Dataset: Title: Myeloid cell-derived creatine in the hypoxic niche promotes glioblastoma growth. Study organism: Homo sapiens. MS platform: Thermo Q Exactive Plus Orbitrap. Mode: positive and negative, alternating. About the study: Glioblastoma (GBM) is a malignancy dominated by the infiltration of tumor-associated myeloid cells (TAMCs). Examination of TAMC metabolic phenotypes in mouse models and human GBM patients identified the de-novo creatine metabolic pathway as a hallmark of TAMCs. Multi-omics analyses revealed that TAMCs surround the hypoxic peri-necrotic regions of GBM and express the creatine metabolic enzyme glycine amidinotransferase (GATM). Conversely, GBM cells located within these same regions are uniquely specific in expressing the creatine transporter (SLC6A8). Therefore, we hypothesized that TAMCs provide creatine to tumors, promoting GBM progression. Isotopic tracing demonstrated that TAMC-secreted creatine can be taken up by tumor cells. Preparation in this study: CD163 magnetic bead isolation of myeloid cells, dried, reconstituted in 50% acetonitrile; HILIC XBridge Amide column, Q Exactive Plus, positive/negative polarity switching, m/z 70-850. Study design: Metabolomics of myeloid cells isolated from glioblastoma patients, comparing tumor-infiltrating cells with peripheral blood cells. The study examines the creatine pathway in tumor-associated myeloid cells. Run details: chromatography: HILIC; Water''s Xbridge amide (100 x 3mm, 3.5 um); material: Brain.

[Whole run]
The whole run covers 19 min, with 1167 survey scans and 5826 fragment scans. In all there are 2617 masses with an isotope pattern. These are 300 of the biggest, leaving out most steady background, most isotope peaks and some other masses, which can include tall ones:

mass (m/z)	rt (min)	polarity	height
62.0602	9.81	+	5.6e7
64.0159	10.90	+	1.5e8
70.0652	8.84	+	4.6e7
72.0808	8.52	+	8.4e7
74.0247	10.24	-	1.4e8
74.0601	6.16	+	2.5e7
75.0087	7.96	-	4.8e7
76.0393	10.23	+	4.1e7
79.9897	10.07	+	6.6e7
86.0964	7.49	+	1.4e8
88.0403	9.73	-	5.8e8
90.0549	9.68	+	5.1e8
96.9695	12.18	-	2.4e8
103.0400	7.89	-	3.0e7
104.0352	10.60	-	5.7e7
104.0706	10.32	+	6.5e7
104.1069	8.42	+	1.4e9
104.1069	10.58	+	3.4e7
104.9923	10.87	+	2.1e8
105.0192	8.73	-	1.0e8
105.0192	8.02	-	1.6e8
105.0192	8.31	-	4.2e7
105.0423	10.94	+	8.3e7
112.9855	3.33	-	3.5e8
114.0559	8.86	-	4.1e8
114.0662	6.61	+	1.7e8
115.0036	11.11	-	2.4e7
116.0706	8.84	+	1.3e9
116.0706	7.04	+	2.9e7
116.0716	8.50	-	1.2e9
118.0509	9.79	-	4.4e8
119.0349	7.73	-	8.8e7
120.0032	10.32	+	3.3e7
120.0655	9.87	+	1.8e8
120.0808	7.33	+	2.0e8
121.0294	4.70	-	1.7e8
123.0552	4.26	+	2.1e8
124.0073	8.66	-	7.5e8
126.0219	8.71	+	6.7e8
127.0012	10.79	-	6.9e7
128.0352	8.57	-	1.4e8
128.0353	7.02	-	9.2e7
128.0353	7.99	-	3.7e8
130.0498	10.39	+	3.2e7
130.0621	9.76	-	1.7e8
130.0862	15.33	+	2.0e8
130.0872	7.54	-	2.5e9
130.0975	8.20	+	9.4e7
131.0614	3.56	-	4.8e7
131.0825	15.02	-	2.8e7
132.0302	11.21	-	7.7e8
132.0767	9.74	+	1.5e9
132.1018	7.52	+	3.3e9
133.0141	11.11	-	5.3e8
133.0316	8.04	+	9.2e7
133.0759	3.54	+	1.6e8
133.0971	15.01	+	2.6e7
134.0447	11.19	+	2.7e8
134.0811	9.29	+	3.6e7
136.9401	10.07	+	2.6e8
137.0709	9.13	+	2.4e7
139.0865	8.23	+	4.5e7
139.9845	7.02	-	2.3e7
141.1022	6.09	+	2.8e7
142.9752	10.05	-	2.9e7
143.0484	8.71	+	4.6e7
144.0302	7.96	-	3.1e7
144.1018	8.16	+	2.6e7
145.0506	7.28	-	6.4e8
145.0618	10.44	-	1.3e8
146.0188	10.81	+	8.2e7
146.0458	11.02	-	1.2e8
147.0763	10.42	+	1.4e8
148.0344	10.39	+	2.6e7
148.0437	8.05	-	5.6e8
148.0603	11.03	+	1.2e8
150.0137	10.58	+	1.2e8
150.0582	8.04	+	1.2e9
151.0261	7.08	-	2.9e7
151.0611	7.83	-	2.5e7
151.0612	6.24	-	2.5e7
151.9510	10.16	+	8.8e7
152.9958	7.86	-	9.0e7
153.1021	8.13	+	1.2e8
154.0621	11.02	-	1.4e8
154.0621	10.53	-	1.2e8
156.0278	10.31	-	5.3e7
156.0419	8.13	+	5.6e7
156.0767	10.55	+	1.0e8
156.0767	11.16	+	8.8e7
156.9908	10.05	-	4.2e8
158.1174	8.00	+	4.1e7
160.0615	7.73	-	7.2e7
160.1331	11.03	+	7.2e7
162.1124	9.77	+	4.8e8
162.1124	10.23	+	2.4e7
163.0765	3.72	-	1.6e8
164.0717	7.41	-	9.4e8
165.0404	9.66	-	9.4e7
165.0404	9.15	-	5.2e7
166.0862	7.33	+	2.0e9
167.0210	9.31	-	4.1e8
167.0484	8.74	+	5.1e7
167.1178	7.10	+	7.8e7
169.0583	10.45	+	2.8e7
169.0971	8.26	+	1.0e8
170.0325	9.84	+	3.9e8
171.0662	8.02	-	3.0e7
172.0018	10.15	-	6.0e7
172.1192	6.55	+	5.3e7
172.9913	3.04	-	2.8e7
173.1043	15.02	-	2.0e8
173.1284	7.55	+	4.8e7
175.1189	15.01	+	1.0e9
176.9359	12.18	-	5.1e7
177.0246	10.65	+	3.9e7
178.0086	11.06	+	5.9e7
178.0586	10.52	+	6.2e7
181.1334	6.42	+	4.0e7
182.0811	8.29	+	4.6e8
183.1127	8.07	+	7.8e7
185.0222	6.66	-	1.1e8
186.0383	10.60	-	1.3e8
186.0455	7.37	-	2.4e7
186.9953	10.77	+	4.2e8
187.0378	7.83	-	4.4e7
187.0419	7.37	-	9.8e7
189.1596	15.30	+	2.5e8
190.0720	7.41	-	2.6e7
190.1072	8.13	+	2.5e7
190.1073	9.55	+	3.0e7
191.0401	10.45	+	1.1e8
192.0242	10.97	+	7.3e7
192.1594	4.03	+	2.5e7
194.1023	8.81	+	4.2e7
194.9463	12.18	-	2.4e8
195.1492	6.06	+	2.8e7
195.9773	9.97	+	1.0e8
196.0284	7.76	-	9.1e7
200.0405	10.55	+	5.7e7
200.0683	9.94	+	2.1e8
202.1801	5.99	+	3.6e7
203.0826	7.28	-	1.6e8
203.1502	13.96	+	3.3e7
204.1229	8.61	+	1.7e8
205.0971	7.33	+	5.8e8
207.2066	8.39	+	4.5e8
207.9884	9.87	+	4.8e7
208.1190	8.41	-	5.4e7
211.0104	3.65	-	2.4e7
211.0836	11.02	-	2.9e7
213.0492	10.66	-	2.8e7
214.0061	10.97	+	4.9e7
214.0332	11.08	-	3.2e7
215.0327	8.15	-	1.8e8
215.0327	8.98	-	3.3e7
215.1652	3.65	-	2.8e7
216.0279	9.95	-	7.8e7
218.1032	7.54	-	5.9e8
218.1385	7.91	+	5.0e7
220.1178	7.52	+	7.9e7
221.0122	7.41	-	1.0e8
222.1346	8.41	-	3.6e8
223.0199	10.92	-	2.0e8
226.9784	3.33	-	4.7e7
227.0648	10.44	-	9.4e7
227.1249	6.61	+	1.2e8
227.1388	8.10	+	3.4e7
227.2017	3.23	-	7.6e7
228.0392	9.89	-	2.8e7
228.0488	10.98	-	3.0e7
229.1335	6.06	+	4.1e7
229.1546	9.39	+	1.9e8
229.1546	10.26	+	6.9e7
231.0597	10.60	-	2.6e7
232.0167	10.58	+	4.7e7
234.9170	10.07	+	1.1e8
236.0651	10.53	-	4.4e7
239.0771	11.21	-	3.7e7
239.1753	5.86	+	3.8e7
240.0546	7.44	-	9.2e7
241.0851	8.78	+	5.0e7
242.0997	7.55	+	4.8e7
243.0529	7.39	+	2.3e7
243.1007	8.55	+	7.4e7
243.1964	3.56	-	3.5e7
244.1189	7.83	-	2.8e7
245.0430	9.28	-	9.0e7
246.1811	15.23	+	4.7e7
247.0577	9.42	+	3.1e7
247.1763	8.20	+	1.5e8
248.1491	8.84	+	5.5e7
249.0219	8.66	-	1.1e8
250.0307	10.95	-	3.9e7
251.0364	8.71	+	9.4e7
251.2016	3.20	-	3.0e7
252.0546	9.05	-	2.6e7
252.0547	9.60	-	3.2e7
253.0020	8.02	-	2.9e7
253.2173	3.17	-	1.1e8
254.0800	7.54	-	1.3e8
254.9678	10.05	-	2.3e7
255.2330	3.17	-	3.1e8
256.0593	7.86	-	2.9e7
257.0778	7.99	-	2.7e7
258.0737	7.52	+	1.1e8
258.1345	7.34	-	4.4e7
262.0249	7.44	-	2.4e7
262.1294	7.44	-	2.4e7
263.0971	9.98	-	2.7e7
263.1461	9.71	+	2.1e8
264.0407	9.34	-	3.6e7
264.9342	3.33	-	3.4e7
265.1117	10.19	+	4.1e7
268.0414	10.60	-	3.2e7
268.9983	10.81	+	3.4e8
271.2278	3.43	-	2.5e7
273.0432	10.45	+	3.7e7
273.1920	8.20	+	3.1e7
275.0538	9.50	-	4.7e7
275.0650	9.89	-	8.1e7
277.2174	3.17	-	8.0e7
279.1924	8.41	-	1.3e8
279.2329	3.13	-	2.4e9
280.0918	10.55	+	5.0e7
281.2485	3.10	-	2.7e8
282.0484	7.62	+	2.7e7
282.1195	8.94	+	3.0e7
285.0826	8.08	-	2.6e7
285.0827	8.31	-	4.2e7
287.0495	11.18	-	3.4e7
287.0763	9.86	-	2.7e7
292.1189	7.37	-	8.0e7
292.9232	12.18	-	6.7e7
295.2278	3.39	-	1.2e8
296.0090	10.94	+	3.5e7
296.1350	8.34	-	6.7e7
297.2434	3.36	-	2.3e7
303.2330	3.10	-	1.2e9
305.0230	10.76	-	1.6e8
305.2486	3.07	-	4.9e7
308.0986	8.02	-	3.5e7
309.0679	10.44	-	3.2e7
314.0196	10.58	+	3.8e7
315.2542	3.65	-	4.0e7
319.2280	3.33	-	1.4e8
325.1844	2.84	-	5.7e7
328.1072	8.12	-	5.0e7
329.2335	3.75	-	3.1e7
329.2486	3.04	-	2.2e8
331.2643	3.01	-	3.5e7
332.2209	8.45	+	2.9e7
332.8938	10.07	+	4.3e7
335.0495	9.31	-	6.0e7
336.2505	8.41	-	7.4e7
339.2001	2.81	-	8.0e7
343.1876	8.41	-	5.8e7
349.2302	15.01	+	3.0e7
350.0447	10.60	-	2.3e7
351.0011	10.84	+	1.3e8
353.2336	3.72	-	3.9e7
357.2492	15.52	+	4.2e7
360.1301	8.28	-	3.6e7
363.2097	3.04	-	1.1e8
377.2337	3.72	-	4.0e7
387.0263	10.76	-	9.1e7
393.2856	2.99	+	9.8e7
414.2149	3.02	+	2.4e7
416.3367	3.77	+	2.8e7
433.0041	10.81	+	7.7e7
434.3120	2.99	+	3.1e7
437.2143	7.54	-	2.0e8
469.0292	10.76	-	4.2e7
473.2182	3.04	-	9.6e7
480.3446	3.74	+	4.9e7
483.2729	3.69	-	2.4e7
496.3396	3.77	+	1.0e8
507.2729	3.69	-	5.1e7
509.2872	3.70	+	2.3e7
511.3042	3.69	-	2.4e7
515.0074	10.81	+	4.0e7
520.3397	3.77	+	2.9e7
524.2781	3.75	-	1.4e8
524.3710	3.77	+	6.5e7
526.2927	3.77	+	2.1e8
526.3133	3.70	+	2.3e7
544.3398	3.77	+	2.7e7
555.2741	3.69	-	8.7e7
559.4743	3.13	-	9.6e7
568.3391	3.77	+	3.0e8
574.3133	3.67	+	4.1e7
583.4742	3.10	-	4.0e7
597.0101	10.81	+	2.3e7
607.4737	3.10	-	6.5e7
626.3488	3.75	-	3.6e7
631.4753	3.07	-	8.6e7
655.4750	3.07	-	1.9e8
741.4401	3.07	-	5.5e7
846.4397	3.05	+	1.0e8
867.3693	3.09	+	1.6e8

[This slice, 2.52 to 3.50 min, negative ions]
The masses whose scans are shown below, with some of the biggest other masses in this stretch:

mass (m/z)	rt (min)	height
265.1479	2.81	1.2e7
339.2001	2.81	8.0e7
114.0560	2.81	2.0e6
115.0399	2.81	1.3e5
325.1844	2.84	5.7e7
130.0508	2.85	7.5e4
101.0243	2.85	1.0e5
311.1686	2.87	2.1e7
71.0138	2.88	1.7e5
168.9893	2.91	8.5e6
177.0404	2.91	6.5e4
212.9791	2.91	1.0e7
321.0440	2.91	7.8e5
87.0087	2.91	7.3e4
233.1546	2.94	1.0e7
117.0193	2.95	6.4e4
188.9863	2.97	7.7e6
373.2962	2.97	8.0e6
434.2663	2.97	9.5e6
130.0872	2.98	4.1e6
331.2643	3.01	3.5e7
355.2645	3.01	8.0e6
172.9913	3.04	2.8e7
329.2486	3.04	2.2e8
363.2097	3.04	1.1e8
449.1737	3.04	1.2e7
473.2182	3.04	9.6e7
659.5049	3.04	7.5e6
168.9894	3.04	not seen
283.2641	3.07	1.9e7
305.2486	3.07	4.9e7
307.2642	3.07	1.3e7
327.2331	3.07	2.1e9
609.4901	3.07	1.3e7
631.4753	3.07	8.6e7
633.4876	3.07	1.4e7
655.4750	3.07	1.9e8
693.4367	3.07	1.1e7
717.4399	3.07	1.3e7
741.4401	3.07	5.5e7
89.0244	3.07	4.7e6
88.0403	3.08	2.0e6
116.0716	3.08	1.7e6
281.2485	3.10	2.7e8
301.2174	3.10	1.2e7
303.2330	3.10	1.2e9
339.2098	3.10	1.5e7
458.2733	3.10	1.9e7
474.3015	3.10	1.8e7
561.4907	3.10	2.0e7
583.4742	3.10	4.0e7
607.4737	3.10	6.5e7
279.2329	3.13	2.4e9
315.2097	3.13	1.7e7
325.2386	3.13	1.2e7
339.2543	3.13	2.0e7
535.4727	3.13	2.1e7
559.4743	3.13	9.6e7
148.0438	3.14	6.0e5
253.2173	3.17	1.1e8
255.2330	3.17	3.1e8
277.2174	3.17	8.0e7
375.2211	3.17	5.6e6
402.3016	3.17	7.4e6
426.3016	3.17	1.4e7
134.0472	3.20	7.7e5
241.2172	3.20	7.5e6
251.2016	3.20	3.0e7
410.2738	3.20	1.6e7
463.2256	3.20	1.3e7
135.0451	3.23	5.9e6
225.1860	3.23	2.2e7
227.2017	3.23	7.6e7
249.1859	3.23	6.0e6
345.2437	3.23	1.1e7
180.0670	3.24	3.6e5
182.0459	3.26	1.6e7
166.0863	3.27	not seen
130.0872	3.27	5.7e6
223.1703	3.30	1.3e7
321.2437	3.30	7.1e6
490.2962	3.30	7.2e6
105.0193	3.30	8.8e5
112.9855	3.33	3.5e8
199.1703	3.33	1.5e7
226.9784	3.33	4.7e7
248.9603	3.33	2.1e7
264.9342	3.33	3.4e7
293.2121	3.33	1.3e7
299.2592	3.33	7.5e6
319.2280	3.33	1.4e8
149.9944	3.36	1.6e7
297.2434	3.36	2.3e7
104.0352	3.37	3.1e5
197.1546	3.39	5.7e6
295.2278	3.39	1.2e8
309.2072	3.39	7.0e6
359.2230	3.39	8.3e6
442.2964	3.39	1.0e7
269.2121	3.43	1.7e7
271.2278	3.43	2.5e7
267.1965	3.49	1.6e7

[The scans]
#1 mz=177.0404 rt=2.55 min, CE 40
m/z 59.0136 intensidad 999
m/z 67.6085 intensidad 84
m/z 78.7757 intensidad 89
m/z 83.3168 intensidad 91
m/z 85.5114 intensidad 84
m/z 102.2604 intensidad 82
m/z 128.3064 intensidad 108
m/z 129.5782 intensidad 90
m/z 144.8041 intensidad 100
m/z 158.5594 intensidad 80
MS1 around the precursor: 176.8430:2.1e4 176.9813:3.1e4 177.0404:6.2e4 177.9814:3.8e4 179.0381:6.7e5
Composition C6H9O6-; not identified further. This ion alone may not settle the call. Estimated probability 0.94.
Annotated peaks: 59.0136 C2H3O2-

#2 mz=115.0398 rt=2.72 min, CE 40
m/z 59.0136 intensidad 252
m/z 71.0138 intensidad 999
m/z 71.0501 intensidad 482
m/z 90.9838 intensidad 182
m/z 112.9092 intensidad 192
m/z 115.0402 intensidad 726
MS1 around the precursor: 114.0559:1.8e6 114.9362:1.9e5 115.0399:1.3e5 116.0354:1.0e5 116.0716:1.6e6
Tentative composition C5H7O3-. Estimated probability 0.76. The spectrum may be mixed.
Annotated peaks: 59.0136 C2H3O2- (loss of C3H4O) | 71.0138 C3H3O2- (loss of C2H4O) | 71.0501 C4H7O- (loss of CO2) | 115.0402 precursor

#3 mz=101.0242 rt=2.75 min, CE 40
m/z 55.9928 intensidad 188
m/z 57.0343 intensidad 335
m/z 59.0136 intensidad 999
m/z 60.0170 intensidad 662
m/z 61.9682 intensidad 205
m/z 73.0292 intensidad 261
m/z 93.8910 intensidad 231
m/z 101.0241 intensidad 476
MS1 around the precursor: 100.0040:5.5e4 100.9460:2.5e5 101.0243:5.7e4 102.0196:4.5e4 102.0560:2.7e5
Composition C4H5O3-; not identified further. This scan alone may not settle the call. Estimated probability 0.95. The spectrum may be mixed.
Annotated peaks: 57.0343 C3H5O- (loss of CO2) | 59.0136 C2H3O2- (loss of C2H2O) | 73.0292 C3H5O2- (loss of CO) | 101.0241 precursor

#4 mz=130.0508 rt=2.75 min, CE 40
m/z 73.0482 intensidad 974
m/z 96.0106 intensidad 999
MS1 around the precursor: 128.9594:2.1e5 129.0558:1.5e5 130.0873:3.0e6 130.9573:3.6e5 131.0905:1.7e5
Composition C5H8NO3-; not identified further. This scan alone may not settle the call. The spectrum may be mixed.

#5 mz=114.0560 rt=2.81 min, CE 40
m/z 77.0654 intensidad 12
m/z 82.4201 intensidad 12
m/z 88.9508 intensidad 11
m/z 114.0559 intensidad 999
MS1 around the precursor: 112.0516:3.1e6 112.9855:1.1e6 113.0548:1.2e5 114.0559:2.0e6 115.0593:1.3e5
Composition C5H8NO2-; not identified further. This scan alone may not settle the call.

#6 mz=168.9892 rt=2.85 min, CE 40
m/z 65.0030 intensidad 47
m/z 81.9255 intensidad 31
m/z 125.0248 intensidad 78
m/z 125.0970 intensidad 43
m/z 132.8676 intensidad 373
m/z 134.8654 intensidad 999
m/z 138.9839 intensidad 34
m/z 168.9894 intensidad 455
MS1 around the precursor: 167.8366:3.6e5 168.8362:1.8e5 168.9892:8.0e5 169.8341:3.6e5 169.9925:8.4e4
Likely inorganic or metal-containing ion. Estimated probability 0.80.

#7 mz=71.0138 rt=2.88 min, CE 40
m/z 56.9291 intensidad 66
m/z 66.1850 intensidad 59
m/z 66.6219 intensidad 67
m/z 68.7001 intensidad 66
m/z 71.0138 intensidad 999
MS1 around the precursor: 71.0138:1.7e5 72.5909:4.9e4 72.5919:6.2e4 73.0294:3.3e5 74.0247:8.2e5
Composition C3H3O2-; not identified further. Possibly formed in the source.

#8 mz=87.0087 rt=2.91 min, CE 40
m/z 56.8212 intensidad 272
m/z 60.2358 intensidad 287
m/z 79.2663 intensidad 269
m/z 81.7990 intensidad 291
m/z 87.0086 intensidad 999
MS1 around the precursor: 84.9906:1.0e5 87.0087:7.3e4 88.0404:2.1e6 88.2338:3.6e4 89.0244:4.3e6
Tentative composition C3H3O3-. This ion alone may not settle the call.

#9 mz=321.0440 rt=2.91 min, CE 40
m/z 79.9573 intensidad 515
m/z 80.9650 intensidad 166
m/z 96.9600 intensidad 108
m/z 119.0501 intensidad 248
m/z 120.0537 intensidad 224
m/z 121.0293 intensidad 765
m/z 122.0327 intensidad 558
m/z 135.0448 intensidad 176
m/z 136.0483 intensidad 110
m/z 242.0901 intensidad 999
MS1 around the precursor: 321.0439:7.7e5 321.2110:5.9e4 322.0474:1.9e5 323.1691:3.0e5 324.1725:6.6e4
Ion C15H13O6S-, likely [M-H]- of C15H14O6S; structure open. Estimated probability 0.86.
Candidates for C15H14O6S [M-H]-, with the chance of each: O=S(=O)(O)Oc1ccc(C2COc3cc(O)ccc3C2)cc1 (27%) | O=S(=O)(O)Oc1ccc2c(c1)OCC(c1ccc(O)cc1)C2 (in silico) (6%) | other (67%)
Annotated peaks: 80.9650 HO3S- | 96.9600 HO4S- | 119.0501 C8H7O- | 121.0293 C7H5O2- | 135.0448 C8H7O2-

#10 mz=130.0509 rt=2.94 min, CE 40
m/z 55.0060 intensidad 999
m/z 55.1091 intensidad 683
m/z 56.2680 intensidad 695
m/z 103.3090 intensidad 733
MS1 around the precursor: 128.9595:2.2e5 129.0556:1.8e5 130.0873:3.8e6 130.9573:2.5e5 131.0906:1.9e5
Composition C5H8NO3-; not identified further. This scan alone may not settle the call.

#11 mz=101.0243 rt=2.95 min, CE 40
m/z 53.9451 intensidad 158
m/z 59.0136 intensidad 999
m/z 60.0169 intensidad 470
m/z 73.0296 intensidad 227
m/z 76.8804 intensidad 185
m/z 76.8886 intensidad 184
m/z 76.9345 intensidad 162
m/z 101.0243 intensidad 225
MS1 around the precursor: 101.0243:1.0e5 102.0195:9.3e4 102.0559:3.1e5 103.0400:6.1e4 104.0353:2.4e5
Composition C4H5O3-; not identified further. This scan alone may not settle the call. Estimated probability 0.98.
Annotated peaks: 59.0136 C2H3O2- (loss of C2H2O) | 73.0296 C3H5O2- (loss of CO) | 101.0243 precursor

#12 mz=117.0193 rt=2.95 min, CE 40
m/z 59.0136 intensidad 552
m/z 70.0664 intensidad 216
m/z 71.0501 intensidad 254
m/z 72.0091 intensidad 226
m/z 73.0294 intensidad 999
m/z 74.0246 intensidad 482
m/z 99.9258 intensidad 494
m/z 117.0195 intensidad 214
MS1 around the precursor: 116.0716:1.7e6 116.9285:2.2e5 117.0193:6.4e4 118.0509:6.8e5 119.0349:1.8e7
Composition C4H5O4-; not identified further. The spectrum may be mixed.

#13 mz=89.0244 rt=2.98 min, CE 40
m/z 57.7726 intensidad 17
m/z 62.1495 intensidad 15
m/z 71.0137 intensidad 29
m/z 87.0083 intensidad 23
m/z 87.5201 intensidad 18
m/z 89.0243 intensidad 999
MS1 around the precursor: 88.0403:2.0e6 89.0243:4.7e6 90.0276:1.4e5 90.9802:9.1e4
Tentative composition C3H5O3-. This scan alone may not settle the call.

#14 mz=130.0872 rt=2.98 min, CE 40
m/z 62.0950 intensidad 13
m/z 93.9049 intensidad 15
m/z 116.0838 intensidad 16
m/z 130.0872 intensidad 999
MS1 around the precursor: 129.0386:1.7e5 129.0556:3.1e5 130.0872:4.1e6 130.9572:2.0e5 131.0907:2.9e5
Composition C6H12NO2-; not identified further.

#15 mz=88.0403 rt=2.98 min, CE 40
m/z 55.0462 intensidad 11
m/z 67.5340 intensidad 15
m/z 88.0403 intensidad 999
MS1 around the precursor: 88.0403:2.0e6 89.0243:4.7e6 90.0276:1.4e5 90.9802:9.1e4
Tentative composition C3H6NO2-. Possibly formed in the source.

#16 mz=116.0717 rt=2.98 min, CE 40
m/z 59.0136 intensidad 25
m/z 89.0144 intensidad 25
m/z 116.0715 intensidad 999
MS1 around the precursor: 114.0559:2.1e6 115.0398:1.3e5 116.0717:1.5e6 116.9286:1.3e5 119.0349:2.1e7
Composition C5H10NO2-; not identified further. This scan alone may not settle the call.

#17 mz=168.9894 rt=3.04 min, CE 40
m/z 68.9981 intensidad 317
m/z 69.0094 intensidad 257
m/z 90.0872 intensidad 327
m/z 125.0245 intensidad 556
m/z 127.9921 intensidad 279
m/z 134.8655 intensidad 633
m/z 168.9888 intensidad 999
Likely inorganic or metal-containing ion. This scan alone may not settle the call. Estimated probability 0.78.

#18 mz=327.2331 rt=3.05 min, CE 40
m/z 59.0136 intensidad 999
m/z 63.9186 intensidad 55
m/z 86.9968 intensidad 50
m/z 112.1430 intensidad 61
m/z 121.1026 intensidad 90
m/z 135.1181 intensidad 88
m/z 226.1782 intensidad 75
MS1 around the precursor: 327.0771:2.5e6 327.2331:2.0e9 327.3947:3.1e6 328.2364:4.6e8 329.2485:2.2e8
Tentatively the lipid FA 22:6 (C22H32O2, [M-H]-). Estimated probability 0.52.
Annotated peaks: 59.0136 C2H3O2- | 121.1026 C9H13- | 135.1181 C10H15-

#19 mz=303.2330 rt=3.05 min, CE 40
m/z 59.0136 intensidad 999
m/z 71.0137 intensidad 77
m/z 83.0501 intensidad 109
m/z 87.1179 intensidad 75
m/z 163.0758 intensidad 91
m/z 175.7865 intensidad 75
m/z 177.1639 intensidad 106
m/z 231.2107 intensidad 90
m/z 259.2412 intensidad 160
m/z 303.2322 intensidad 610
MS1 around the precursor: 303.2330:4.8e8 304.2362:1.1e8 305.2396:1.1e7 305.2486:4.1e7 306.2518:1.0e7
Ion C20H31O2-, likely [M-H]- of C20H32O2; structure open. Estimated probability 0.97. Likely class: Fatty Acyls.
Annotated peaks: 59.0136 C2H3O2- | 71.0137 C3H3O2- | 83.0501 C5H7O- | 87.1179 C6H15- | 163.0758 C10H11O2- | 177.1639 C13H21- | 231.2107 C17H27- (loss of C3H4O2) | 303.2322 precursor

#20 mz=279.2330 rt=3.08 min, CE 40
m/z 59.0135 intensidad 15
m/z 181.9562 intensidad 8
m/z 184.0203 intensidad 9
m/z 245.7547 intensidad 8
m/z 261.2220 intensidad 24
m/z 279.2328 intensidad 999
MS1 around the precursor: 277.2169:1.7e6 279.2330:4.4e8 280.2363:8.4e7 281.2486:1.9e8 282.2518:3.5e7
Ion C18H31O2-, likely [M-H]- of C18H32O2; structure open. Estimated probability 0.92.
Annotated peaks: 59.0135 C2H3O2- | 261.2220 C18H29O- (loss of H2O) | 279.2328 precursor

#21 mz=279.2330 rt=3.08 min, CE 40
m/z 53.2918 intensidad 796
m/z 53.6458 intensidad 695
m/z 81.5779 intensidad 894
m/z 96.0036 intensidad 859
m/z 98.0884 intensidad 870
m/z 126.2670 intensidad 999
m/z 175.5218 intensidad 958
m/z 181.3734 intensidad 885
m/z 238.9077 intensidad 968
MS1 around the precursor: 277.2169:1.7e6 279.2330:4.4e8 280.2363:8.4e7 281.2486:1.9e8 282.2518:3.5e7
Tentative composition C18H31O2-. Much of the strong signal is not assigned to this ion.

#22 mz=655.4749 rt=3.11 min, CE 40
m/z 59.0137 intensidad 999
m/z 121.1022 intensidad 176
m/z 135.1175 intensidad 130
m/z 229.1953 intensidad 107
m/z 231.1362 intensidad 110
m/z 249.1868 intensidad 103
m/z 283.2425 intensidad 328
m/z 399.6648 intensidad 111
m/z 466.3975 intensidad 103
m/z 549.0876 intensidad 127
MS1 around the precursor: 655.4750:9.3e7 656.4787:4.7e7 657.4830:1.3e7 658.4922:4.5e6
Elutes with scan 18, and together they fit one molecule, C22H32O2, as [M-H]- there and [2M-H]- here. Tentatively the lipid FA 22:6 (C22H32O2, [2M-H]-). This ion alone may not settle the call. Estimated probability 0.61.
Annotated peaks: 59.0137 C2H3O2- | 121.1022 C9H13- | 135.1175 C10H15- | 229.1953 C17H25- | 249.1868 C16H25O2- | 283.2425 C21H31-

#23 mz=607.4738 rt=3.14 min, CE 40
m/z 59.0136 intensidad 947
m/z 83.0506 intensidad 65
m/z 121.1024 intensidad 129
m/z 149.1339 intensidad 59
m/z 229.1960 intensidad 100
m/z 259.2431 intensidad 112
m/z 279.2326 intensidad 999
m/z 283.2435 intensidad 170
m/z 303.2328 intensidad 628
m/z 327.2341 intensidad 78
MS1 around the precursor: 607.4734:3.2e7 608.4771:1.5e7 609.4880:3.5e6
Comes out with scan 19, and together they fit one molecule, C20H32O2, as [M-H]- there and [2M-H]- here. Going by this scan only: The ion at 303.2328 would be the monomer if this is a proton-bound dimer. Tentative formulas, best first: C40H63O4-, score 0.78. Top candidate: [M-H]- of C40H64O4. Assuming C40H63O4-: assigned product ions: 303.2328 C20H31O2-, 283.2435 C21H31-, 279.2326 C18H31O2-, 259.2431 C19H31-, 229.1960 C17H25-, 149.1339 C11H17-, 121.1024 C9H13-, 83.0506 C5H7O-, 59.0136 C2H3O2-. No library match.

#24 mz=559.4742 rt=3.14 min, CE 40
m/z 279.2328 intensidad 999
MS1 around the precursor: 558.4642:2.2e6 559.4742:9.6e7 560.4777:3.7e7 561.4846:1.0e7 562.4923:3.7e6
Comes out with scan 20, and the two masses fit one molecule, C18H32O2, as [M-H]- there and [2M-H]- here. That would make the ion C36H63O4-.
Annotated peaks: 279.2328 C18H31O2-

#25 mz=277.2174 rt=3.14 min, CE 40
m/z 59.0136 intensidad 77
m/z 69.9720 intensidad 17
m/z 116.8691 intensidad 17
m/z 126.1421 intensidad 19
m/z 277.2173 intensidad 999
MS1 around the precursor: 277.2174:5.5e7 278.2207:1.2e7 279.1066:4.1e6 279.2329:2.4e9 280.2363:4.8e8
Ion C18H29O2-, likely [M-H]- of C18H30O2; structure open. Estimated probability 0.78.
Annotated peaks: 59.0136 C2H3O2- | 277.2173 precursor

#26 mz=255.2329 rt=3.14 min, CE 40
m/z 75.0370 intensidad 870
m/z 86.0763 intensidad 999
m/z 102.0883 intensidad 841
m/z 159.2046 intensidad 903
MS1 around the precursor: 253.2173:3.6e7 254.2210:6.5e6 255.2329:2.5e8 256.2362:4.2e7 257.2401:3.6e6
Tentative composition C16H31O2-. Much of the strong signal is not assigned to this ion.

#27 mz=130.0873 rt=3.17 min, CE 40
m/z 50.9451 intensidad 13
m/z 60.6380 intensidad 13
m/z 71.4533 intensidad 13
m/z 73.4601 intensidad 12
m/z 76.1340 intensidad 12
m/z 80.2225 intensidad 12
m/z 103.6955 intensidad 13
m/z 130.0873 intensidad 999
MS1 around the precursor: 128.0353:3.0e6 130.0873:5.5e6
Composition C6H12NO2-; not identified further. This scan alone may not settle the call.

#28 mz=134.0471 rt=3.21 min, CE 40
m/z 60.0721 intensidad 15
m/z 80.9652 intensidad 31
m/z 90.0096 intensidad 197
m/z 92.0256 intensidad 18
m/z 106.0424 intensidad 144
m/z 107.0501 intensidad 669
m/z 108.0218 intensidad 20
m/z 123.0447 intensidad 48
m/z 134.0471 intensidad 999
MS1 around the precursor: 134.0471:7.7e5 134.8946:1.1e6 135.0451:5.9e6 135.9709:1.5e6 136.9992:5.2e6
Composition C5H4N5-; not identified further.

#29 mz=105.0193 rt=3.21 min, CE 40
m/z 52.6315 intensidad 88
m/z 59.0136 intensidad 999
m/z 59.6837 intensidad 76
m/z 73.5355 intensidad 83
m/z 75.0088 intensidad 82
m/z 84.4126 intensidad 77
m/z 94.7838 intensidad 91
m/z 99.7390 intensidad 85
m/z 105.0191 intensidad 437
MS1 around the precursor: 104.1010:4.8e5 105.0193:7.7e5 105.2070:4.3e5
Composition C3H5O4-; not identified further. Estimated probability 1.00.
Annotated peaks: 59.0136 C2H3O2- (loss of CH2O2) | 75.0088 C2H3O3- (loss of CH2O) | 105.0191 precursor

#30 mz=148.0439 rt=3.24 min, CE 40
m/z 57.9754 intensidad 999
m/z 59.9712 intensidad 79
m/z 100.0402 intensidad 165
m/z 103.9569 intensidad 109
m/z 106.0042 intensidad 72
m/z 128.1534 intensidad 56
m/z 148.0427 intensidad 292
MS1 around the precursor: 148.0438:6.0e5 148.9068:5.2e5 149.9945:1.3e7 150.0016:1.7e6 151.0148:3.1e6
Ion C5H10NO2S-, likely [M-H]- of C5H11NO2S; structure open. Estimated probability 0.98.
Annotated peaks: 57.9754 CNS- (loss of C4H10O2) | 100.0402 C4H6NO2- (loss of CH4S) | 148.0427 precursor

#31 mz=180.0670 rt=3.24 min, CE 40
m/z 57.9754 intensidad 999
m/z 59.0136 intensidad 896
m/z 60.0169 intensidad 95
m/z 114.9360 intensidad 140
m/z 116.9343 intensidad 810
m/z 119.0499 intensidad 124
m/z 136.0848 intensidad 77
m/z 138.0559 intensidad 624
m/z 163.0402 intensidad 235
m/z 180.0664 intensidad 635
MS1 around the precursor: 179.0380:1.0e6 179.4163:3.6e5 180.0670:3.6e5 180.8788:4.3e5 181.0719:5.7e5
Losses from the precursor: NH3 to 163.0402, C2H2O to 138.0559. Low-mass fragments fit 138.0559 C7H8NO2-, 119.0499 C8H7O-, 59.0136 C2H3O2-. No confident formula. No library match.

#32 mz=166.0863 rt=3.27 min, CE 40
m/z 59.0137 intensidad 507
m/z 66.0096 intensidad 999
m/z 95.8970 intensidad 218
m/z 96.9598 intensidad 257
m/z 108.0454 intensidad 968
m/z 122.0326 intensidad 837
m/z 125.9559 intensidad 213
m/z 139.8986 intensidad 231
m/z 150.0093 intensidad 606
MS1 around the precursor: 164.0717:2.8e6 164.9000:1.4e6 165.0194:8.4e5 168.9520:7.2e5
Low-mass fragments fit 108.0454 C6H6NO-, 59.0137 C2H3O2-. No confident formula. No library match.

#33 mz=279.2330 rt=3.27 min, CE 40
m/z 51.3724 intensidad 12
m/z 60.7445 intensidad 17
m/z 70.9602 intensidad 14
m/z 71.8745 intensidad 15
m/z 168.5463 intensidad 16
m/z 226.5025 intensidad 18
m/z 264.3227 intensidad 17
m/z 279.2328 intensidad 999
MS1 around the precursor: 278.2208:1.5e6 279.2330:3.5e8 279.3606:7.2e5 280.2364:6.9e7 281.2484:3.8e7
Tentative composition C18H31O2-. This scan alone may not settle the call.

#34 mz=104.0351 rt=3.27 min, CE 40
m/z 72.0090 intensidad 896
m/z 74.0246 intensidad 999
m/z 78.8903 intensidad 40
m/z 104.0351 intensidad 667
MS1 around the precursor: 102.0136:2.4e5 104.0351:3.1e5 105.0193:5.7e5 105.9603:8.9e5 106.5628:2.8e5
Ion C3H6NO3-, likely [M-H]- of C3H7NO3; structure open. Estimated probability 0.78.
Candidates for C3H7NO3 [M-H]-, with the chance of each: SERINE, NC(CO)C(=O)O (41%) | 2,3-dihydroxypropanamide, NC(=O)C(O)CO (4%) | other (55%)
Annotated peaks: 72.0090 C2H2NO2- (loss of CH4O) | 74.0246 C2H4NO2- (loss of CH2O) | 104.0351 precursor

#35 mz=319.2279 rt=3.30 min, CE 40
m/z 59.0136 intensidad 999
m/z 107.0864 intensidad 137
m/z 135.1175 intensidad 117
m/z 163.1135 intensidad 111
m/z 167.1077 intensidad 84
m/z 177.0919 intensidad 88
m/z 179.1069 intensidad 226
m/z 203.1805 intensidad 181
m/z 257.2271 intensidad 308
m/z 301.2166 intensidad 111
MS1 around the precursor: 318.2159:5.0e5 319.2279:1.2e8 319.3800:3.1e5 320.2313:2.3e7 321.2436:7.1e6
Level 3: C20H32O3 | [M-H]- | FA 20:4;O or isomer. Only the carbons, unsaturation and extra oxygens of the chain are known. Compound class: fatty acid.
Annotated peaks: 59.0136 C2H3O2- | 107.0864 C8H11- | 135.1175 C10H15- | 163.1135 C11H15O- | 177.0919 C11H13O2- | 179.1069 C11H15O2- | 203.1805 C15H23- | 257.2271 C19H29- (loss of CH2O3) | 301.2166 C20H29O2- (loss of H2O)

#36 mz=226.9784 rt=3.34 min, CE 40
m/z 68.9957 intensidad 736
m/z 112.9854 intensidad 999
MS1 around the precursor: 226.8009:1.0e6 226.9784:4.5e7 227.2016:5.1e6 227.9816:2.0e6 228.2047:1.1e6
Composition C4HF6O4-; not identified further. Estimated probability 0.96.
Annotated peaks: 68.9957 CF3- | 112.9854 C2F3O2-

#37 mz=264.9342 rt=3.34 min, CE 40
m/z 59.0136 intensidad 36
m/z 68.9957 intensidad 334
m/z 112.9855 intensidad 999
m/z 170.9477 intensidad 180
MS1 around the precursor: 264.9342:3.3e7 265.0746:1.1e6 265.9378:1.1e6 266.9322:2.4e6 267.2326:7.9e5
Likely inorganic or metal-containing ion. Estimated probability 0.80.

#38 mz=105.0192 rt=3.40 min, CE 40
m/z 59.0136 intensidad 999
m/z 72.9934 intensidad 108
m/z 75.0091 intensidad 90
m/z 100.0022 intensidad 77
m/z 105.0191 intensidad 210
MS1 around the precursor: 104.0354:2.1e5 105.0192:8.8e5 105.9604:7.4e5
Composition C3H5O4-; not identified further. Estimated probability 1.00.
Annotated peaks: 59.0136 C2H3O2- (loss of CH2O2) | 72.9934 C2HO3- (loss of CH4O) | 75.0091 C2H3O3- (loss of CH2O) | 105.0191 precursor

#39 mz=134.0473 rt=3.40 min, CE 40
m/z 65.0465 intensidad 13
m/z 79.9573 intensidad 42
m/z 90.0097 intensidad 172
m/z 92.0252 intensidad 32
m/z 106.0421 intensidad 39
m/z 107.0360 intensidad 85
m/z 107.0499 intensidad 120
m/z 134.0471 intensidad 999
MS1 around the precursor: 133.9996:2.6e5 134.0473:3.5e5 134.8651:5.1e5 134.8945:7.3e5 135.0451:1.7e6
Composition C5H4N5-; not identified further. Estimated probability 1.00.
Annotated peaks: 90.0097 C4N3- (loss of CH4N2) | 92.0252 C4H2N3- (loss of CH2N2) | 107.0360 C4H3N4- (loss of HCN) | 134.0471 precursor

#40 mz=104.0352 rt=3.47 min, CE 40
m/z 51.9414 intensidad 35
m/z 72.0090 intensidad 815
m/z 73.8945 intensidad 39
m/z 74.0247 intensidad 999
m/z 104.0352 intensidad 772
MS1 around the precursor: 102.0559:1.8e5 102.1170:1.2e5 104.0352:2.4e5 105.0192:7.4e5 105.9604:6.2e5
Ion C3H6NO3-, likely [M-H]- of C3H7NO3; structure open. Estimated probability 0.98.
Candidates for C3H7NO3 [M-H]-, with the chance of each: SERINE, NC(CO)C(=O)O (48%) | 2,3-dihydroxypropanamide, NC(=O)C(O)CO (14%) | N,2-dihydroxy-N-methylacetamide, CN(O)C(=O)CO (in silico) (3%) | other (35%)
Annotated peaks: 72.0090 C2H2NO2- (loss of CH4O) | 74.0247 C2H4NO2- (loss of CH2O) | 104.0352 precursor

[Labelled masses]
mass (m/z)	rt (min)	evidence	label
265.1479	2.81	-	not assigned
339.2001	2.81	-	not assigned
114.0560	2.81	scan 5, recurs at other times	probably C5H8NO2- (perhaps background, or a peak's tail)
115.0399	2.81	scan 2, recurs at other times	tentatively C5H7O3- (the spectrum may be mixed) (perhaps background, or a peak's tail)
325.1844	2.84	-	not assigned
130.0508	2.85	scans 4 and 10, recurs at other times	probably C5H8NO3- (the spectrum may be mixed) (perhaps background, or a peak's tail)
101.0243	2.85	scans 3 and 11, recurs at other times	probably C4H5O3- (the spectrum may be mixed) (perhaps background, or a peak's tail)
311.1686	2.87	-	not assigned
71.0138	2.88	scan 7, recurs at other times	probably C3H3O2- (perhaps background, or a peak's tail)
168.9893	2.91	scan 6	probably an inorganic or metal-containing ion
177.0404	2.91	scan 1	probably C6H9O6-
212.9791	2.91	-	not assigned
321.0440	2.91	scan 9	probably C15H14O6S [M-H]-
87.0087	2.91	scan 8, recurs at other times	tentatively C3H3O3- (perhaps background, or a peak's tail)
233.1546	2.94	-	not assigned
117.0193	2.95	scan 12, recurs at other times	probably C4H5O4- (the spectrum may be mixed) (perhaps background, or a peak's tail)
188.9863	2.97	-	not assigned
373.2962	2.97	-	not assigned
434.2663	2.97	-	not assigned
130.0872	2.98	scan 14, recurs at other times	probably C6H12NO2- (perhaps background, or a peak's tail)
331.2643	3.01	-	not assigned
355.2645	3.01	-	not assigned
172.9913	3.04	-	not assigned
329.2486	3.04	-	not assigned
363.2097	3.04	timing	probably [M+Cl]- of the molecule that gives 327.2331 (tentatively FA 22:6)
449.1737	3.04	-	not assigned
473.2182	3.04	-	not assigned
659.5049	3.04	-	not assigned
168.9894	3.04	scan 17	probably an inorganic or metal-containing ion (not in the survey scan, so doubtful)
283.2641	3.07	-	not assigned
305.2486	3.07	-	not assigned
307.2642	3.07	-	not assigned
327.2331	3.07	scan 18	tentatively FA 22:6, C22H32O2 [M-H]-
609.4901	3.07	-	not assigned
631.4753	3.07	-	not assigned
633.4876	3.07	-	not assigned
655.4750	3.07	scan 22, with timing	probably [2M-H]- of the molecule that gives 327.2331 (tentatively FA 22:6)
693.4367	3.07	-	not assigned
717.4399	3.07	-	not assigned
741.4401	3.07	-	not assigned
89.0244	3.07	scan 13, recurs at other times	tentatively C3H5O3- (perhaps background, or a peak's tail)
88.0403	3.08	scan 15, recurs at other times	tentatively C3H6NO2- (perhaps background, or a peak's tail)
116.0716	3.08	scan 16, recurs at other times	probably C5H10NO2- (perhaps background, or a peak's tail)
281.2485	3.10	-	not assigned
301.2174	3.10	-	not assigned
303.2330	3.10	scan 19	probably C20H32O2 [M-H]-
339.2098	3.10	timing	probably [M+Cl]- of the molecule that gives 303.2330 (C20H32O2)
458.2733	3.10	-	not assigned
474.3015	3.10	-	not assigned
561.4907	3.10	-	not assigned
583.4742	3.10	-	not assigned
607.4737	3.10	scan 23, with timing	probably [2M-H]- of the molecule that gives 303.2330 (C20H32O2)
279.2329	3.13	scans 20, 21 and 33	probably C18H32O2 [M-H]-
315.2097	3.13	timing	probably [M+Cl]- of the molecule that gives 279.2329 (C18H32O2)
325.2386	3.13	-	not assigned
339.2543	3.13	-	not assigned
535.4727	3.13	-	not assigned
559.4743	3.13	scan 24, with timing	probably [2M-H]- of the molecule that gives 279.2329 (C18H32O2)
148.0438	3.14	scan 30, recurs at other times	probably C5H11NO2S [M-H]- (perhaps background, or a peak's tail)
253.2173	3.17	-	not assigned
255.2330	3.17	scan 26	tentatively C16H31O2- (the spectrum may be mixed)
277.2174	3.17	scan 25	probably C18H30O2 [M-H]-
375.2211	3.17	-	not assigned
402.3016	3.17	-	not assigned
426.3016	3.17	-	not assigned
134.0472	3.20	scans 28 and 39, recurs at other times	probably C5H4N5- (perhaps background, or a peak's tail)
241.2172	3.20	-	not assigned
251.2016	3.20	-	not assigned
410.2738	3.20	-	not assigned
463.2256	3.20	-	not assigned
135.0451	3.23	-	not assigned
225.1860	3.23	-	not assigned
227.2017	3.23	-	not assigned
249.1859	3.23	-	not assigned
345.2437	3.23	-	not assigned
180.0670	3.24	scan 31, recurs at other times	not assigned (perhaps background, or a peak's tail)
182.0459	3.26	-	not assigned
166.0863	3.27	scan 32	not assigned
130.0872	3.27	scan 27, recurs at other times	probably C6H12NO2- (perhaps background, or a peak's tail)
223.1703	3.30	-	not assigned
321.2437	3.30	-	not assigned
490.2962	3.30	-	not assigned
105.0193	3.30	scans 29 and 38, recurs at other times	C3H5O4- (perhaps background, or a peak's tail)
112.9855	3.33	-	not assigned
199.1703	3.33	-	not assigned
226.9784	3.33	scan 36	C4HF6O4-
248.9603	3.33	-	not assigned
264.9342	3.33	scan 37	probably an inorganic or metal-containing ion
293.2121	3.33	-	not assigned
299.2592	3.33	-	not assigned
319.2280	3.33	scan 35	tentatively FA 20:4;O or an isomer, C20H32O3 [M-H]-
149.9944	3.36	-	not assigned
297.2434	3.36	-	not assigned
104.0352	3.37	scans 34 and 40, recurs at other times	probably C3H7NO3 [M-H]- (perhaps background, or a peak's tail)
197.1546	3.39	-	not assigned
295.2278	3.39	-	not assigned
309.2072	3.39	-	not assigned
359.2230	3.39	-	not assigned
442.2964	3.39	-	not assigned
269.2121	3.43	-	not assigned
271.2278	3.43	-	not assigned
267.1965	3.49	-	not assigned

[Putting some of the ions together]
- At 3.07 min, 3 masses probably come from one molecule, tentatively FA 22:6 (C22H32O2): 327.2331 [M-H]-, 363.2097 [M+Cl]- and 655.4750 [2M-H]-.
- At 3.10 min, 3 masses probably come from one molecule, C20H32O2: 303.2330 [M-H]-, 339.2098 [M+Cl]- and 607.4737 [2M-H]-.
- At 3.13 min, 3 masses probably come from one molecule, C18H32O2: 279.2329 [M-H]-, 315.2097 [M+Cl]- and 559.4743 [2M-H]-.